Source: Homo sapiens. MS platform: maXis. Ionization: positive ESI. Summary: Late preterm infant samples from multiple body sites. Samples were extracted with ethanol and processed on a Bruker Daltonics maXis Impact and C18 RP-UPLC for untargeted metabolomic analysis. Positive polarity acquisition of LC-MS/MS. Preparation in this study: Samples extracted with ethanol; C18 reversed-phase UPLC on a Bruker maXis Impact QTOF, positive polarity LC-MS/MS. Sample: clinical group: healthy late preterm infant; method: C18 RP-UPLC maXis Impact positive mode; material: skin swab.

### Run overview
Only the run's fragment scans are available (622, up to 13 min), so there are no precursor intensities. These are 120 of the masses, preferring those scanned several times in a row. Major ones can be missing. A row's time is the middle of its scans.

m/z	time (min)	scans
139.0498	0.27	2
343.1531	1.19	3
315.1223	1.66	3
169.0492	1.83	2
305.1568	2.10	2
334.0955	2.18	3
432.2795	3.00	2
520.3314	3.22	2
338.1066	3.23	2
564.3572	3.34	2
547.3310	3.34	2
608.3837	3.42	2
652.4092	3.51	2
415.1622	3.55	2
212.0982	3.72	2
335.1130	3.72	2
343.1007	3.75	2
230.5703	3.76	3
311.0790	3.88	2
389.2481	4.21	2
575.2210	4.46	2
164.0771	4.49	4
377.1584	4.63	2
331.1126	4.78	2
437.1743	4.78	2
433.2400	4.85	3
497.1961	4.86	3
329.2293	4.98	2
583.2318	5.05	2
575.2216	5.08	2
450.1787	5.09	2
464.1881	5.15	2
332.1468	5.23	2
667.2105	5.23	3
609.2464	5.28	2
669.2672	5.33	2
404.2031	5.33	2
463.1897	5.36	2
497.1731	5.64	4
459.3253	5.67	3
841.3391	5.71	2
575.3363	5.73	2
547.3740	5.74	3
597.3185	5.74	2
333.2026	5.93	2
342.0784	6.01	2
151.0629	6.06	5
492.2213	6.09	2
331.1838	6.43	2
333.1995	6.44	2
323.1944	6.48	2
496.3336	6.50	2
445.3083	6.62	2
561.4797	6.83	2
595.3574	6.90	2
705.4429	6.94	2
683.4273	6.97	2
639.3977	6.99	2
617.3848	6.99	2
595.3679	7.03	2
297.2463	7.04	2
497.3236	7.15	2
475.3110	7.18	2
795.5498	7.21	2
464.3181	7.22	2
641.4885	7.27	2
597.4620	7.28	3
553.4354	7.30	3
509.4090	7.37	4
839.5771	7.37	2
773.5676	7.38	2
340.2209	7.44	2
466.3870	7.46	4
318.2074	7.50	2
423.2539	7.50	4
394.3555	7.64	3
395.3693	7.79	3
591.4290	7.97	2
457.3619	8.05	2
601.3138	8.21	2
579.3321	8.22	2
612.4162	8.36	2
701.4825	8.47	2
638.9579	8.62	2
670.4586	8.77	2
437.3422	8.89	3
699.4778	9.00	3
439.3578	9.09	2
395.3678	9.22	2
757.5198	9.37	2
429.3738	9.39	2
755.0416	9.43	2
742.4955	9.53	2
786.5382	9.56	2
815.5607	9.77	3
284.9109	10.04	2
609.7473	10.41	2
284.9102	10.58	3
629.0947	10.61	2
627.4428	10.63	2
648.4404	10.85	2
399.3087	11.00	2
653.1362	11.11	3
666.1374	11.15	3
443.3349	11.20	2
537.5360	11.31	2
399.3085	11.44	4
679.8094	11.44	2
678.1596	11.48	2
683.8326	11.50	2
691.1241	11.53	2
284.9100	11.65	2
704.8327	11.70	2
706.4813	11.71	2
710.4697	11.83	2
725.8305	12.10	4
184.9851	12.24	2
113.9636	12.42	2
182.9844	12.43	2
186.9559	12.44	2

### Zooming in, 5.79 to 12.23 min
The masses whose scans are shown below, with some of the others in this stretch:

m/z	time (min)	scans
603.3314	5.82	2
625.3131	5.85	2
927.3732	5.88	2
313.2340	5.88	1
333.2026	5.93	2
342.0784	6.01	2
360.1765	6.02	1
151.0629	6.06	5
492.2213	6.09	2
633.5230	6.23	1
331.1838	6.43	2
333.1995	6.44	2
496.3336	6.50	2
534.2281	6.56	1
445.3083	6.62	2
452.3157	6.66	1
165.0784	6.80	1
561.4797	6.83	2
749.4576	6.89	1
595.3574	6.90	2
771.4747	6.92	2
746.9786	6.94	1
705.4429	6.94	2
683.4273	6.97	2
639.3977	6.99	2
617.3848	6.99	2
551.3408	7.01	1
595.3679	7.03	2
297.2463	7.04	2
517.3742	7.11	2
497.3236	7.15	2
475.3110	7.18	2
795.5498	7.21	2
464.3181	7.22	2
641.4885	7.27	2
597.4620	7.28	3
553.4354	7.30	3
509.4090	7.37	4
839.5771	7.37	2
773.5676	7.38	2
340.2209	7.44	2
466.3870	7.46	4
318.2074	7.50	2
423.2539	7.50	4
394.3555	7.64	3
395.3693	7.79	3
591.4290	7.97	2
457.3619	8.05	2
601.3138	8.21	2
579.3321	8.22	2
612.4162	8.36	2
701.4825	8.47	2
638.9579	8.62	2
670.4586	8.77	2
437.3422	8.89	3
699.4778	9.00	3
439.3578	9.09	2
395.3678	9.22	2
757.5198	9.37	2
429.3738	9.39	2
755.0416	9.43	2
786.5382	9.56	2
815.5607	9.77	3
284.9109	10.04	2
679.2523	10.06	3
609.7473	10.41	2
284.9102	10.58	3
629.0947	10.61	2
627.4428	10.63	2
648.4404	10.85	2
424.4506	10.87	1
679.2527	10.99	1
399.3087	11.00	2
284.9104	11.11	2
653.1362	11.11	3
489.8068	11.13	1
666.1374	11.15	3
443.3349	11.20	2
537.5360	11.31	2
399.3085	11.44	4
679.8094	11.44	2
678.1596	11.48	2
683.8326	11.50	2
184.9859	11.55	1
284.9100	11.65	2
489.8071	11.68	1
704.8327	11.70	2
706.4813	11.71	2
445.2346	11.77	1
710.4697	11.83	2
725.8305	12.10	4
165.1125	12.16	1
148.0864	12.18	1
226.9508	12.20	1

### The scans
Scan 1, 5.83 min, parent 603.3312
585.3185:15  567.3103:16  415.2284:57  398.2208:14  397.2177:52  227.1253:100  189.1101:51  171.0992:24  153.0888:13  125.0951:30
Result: Best ion formula, uncertain: C30H51O12+. Another ion of the same compound would help confirm this. Much of the strong signal is not assigned to this ion.

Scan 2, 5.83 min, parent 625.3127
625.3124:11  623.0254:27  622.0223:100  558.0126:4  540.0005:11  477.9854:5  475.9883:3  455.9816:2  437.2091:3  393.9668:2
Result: Best ion formula, uncertain: C30H50NaO12+. This scan alone may not settle the call. Much of the strong signal is not assigned to this ion.

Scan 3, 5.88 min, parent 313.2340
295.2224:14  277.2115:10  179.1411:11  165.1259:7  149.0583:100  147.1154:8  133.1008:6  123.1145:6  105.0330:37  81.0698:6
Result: Best ion formula, uncertain: C18H33O4+. This scan alone may not settle the call. Estimated probability 0.89.
Peak assignments: 81.0698 C6H9+; 105.0330 C7H5O+; 133.1008 C10H13+; 147.1154 C11H15+; 149.0583 C9H9O2+; 165.1259 C11H17O+

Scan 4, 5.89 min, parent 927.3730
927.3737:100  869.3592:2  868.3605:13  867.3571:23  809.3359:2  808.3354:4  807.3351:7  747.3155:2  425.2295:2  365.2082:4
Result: Losses from the precursor: C2H4O2 to 867.3571, C6H12O6 to 747.3155.

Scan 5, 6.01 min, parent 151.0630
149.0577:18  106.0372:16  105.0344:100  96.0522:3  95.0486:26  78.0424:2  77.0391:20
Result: The ion is C6H7N4O+. This scan alone may not settle the call. Much of the strong signal is not assigned to this ion.

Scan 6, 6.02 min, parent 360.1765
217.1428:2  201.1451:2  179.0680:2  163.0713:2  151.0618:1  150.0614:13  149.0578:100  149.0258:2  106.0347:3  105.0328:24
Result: The ion is C20H26NO5+. This scan alone may not settle the call. Much of the strong signal is not assigned to this ion.

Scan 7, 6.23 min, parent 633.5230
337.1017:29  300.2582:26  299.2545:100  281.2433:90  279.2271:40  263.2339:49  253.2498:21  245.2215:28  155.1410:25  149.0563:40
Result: No annotation.

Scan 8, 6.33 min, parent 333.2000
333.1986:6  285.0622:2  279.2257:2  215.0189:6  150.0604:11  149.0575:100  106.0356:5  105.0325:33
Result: Best ion formula, uncertain: C18H30NaO4+. Another ion of the same compound would help confirm this. Estimated probability 0.89.
Peak assignments: 149.0575 C7H10NaO2+

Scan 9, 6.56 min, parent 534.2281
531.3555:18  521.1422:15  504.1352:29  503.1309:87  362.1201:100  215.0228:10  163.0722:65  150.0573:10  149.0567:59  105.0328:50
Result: Best ion formula, uncertain: C27H36NO10+. This scan alone may not settle the call.

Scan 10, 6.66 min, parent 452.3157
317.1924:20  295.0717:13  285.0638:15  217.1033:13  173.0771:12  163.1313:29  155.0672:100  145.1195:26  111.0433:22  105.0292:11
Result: By mass alone: 163.1313 C8H19O3+.

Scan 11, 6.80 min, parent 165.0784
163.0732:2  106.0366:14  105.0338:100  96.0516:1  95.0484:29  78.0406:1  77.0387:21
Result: Formula candidates: C7H9N4O+ 0.26.

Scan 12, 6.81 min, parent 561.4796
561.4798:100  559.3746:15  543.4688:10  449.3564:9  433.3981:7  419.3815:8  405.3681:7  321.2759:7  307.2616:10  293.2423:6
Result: Losses from the precursor: H2O to 543.4688.

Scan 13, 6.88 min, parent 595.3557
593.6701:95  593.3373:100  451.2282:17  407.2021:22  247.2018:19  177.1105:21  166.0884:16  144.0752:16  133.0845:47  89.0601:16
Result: By mass alone: 144.0752 C5H10N3O2+, 89.0601 C4H9O2+. Often a marker: 89.0601 (polyethylene glycol unit); isomers are possible.

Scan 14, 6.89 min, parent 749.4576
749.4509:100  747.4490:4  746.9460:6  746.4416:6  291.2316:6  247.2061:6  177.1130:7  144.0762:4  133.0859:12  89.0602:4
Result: By mass alone: 89.0602 C4H9O2+. Often a marker: 89.0602 (polyethylene glycol unit); isomers are possible.

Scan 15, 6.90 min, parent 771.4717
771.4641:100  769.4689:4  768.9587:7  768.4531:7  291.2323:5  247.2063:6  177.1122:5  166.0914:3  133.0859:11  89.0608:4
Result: By mass alone: 89.0608 C4H9O2+. Often a marker: 89.0608 (polyethylene glycol unit); isomers are possible.

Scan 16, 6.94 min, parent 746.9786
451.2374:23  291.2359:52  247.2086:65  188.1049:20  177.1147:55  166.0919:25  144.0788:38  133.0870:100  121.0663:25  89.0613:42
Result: By mass alone: 89.0613 C4H9O2+. Often a marker: 89.0613 (polyethylene glycol unit); isomers are possible.

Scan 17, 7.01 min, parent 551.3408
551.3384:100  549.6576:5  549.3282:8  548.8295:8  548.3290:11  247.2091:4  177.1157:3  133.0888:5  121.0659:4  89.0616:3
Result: By mass alone: 89.0616 C4H9O2+. Often a marker: 89.0616 (polyethylene glycol unit); isomers are possible.

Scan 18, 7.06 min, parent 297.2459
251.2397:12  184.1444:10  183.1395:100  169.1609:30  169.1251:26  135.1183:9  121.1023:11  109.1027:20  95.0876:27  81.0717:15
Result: Best ion formula, uncertain: C18H33O3+. This scan alone may not settle the call. Estimated probability 0.89.
Peak assignments: 81.0717 C6H9+; 95.0876 C7H11+; 109.1027 C8H13+; 121.1023 C9H13+; 135.1183 C10H15+; 169.1609 C11H21O+; 183.1395 C11H19O2+; 251.2397 C17H31O+

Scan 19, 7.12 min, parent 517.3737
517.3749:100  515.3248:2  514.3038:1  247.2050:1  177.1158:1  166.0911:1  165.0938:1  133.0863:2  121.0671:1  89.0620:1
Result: Best ion formula, uncertain: C26H54NaO8+. Another ion of the same compound would help confirm this.

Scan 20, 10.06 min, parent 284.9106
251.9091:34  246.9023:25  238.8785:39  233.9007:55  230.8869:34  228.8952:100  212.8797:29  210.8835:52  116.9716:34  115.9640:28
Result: Reads as inorganic or metal-containing ion. Estimated probability 0.80.

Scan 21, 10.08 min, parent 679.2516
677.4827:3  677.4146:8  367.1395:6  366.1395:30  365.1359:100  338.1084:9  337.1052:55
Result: Formula candidates: C40H39O10+ 0.10.

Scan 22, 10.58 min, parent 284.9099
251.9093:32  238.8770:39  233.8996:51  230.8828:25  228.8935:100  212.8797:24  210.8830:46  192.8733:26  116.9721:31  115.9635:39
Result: Reads as inorganic or metal-containing ion. Estimated probability 0.80.

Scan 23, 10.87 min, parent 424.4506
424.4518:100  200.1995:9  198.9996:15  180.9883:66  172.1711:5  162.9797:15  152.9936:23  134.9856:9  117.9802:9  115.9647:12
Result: The ion is C28H58NO+. This scan alone may not settle the call. Much of the strong signal is not assigned to this ion.

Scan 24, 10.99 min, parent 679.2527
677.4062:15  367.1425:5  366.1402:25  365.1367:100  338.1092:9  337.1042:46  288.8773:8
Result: Formula candidates: C40H39O10+ 0.22.

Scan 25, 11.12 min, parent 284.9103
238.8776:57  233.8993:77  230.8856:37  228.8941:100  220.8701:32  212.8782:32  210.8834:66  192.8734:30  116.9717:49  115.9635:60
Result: Reads as inorganic or metal-containing ion. Estimated probability 0.80.

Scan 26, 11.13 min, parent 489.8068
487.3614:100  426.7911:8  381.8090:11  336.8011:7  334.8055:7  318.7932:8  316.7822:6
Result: Reads as inorganic or metal-containing ion. Estimated probability 0.80.

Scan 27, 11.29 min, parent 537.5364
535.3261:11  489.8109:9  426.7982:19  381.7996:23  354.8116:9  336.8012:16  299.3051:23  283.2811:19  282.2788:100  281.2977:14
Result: [M+H]+ of C34H68N2O2; a weak lead is N-[2-(hexadecanoylamino)ethyl]hexadecanamide, CCCCCCCCCCCCCCCC(=O)NCCNC(=O)CCCCCCCCCCCCCCC or something close to it. Estimated probability 0.65. Likely class: Fatty Acyls.
Peak assignments: 281.2977 C18H37N2+; 282.2788 C18H36NO+; 299.3051 C18H39N2O+

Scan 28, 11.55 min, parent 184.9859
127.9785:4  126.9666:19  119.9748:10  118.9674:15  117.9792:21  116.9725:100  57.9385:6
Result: Reads as inorganic or metal-containing ion. Estimated probability 0.80.

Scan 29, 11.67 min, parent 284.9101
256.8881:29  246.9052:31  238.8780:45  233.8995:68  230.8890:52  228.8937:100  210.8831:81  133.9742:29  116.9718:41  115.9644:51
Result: Reads as inorganic or metal-containing ion. Estimated probability 0.80.

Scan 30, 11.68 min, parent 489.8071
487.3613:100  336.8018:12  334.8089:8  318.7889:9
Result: Reads as inorganic or metal-containing ion. This scan alone may not settle the call. Estimated probability 0.75.

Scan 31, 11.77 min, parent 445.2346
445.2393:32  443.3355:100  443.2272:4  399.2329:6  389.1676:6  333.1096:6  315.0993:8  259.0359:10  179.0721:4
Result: Best ion formula, uncertain: C20H39NaO7P+. Much of the strong signal is not assigned to this ion.

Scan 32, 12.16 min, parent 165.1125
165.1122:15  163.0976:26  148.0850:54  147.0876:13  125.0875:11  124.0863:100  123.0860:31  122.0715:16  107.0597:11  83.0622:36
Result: Best ion formula, uncertain: C8H13N4+. Estimated probability 0.81.
Peak assignments: 83.0622 C4H7N2+; 107.0597 C6H7N2+; 122.0715 C6H8N3+; 124.0863 C6H10N3+; 165.1122 C8H13N4+ (precursor)

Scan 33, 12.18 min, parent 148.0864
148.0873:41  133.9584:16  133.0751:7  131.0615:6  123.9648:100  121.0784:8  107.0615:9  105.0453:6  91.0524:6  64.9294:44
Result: Best ion formula, uncertain: C8H10N3+. Possibly formed in the source. Much of the strong signal is not assigned to this ion.

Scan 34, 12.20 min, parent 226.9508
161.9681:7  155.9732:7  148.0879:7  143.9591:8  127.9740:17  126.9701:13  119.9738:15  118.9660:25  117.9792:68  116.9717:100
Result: Reads as salt cluster ion. Estimated probability 0.80.

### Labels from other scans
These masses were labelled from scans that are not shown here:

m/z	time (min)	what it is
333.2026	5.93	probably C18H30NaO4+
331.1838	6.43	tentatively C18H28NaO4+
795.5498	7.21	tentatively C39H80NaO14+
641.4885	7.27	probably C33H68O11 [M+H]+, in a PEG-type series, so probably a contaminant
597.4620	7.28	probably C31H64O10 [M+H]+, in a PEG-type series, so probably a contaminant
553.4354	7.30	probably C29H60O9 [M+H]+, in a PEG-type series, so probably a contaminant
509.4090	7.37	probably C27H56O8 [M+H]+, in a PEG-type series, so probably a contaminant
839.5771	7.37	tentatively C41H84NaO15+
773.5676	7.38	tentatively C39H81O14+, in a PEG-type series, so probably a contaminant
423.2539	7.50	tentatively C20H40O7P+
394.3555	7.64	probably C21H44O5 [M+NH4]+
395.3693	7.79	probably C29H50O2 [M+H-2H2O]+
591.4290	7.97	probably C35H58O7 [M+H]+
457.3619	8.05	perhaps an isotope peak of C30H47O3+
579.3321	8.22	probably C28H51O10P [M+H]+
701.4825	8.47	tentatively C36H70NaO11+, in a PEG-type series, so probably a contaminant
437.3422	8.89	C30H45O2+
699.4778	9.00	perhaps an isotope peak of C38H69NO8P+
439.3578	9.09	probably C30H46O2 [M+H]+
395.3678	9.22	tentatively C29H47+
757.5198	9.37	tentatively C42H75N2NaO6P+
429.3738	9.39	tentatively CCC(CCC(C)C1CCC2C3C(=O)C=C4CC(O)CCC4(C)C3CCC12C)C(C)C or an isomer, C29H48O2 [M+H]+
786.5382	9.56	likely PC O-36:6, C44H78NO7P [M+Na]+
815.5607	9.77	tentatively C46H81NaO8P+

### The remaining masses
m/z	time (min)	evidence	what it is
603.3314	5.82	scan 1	tentatively C30H51O12+ (the spectrum may be mixed)
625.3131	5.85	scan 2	tentatively C30H50NaO12+ (the spectrum may be mixed)
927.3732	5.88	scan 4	unknown
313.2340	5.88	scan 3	tentatively C18H33O4+
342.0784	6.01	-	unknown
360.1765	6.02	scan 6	probably C20H26NO5+ (the spectrum may be mixed)
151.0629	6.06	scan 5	probably C6H7N4O+ (the spectrum may be mixed)
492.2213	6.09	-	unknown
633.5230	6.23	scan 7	unknown
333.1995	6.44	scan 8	tentatively C18H30NaO4+
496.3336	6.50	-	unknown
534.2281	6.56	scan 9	tentatively C27H36NO10+
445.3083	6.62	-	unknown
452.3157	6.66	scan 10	unknown
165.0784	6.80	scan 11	unknown
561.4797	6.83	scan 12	unknown
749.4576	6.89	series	likely an ethoxylated polymer, one of a series with steps of C2H4O
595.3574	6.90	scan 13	unknown
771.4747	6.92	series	likely an ethoxylated polymer, one of a series with steps of C2H4O
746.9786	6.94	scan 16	unknown
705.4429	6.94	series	likely an ethoxylated polymer, one of a series with steps of C2H4O
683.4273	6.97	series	likely an ethoxylated polymer, one of a series with steps of C2H4O
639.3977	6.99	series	likely an ethoxylated polymer, one of a series with steps of C2H4O
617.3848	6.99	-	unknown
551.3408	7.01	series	likely an ethoxylated polymer, one of a series with steps of C2H4O
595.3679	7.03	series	likely an ethoxylated polymer, one of a series with steps of C2H4O
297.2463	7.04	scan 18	tentatively C18H33O3+
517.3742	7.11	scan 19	tentatively C26H54NaO8+
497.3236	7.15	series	likely an ethoxylated polymer, one of a series with steps of C2H4O
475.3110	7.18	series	likely an ethoxylated polymer, one of a series with steps of C2H4O
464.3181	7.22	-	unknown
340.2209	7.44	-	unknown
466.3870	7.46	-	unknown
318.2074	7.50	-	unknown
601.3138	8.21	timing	probably [M+Na]+ of the molecule that gives 579.3321 (C28H51O10P)
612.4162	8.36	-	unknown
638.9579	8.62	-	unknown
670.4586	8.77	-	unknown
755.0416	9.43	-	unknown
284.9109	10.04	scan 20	probably an inorganic or metal-containing ion
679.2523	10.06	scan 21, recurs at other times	unknown (perhaps background, or a peak's tail)
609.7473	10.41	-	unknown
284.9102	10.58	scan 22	probably an inorganic or metal-containing ion
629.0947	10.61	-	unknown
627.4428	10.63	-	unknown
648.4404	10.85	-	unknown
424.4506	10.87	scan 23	probably C28H58NO+ (the spectrum may be mixed)
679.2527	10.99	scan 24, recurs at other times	unknown (perhaps background, or a peak's tail)
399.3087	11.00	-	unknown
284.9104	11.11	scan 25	probably an inorganic or metal-containing ion
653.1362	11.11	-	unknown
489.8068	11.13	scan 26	probably an inorganic or metal-containing ion
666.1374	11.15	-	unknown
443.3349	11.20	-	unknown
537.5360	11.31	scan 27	tentatively N-[2-(hexadecanoylamino)ethyl]hexadecanamide or an isomer, C34H68N2O2 [M+H]+, usually a lab contaminant
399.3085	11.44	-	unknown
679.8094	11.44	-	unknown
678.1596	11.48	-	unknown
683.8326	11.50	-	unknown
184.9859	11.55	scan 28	probably an inorganic or metal-containing ion
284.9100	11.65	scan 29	probably an inorganic or metal-containing ion
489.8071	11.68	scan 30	probably an inorganic or metal-containing ion
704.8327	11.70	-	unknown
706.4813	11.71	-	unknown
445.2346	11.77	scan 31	tentatively C20H39NaO7P+ (the spectrum may be mixed)
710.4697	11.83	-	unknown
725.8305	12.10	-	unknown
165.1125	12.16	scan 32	tentatively C8H13N4+
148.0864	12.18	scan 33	tentatively C8H10N3+ (the spectrum may be mixed)
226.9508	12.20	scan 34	probably a salt cluster ion

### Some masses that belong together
- At 8.22 min, 2 masses probably come from one molecule, C28H51O10P: 579.3321 [M+H]+ and 601.3138 [M+Na]+.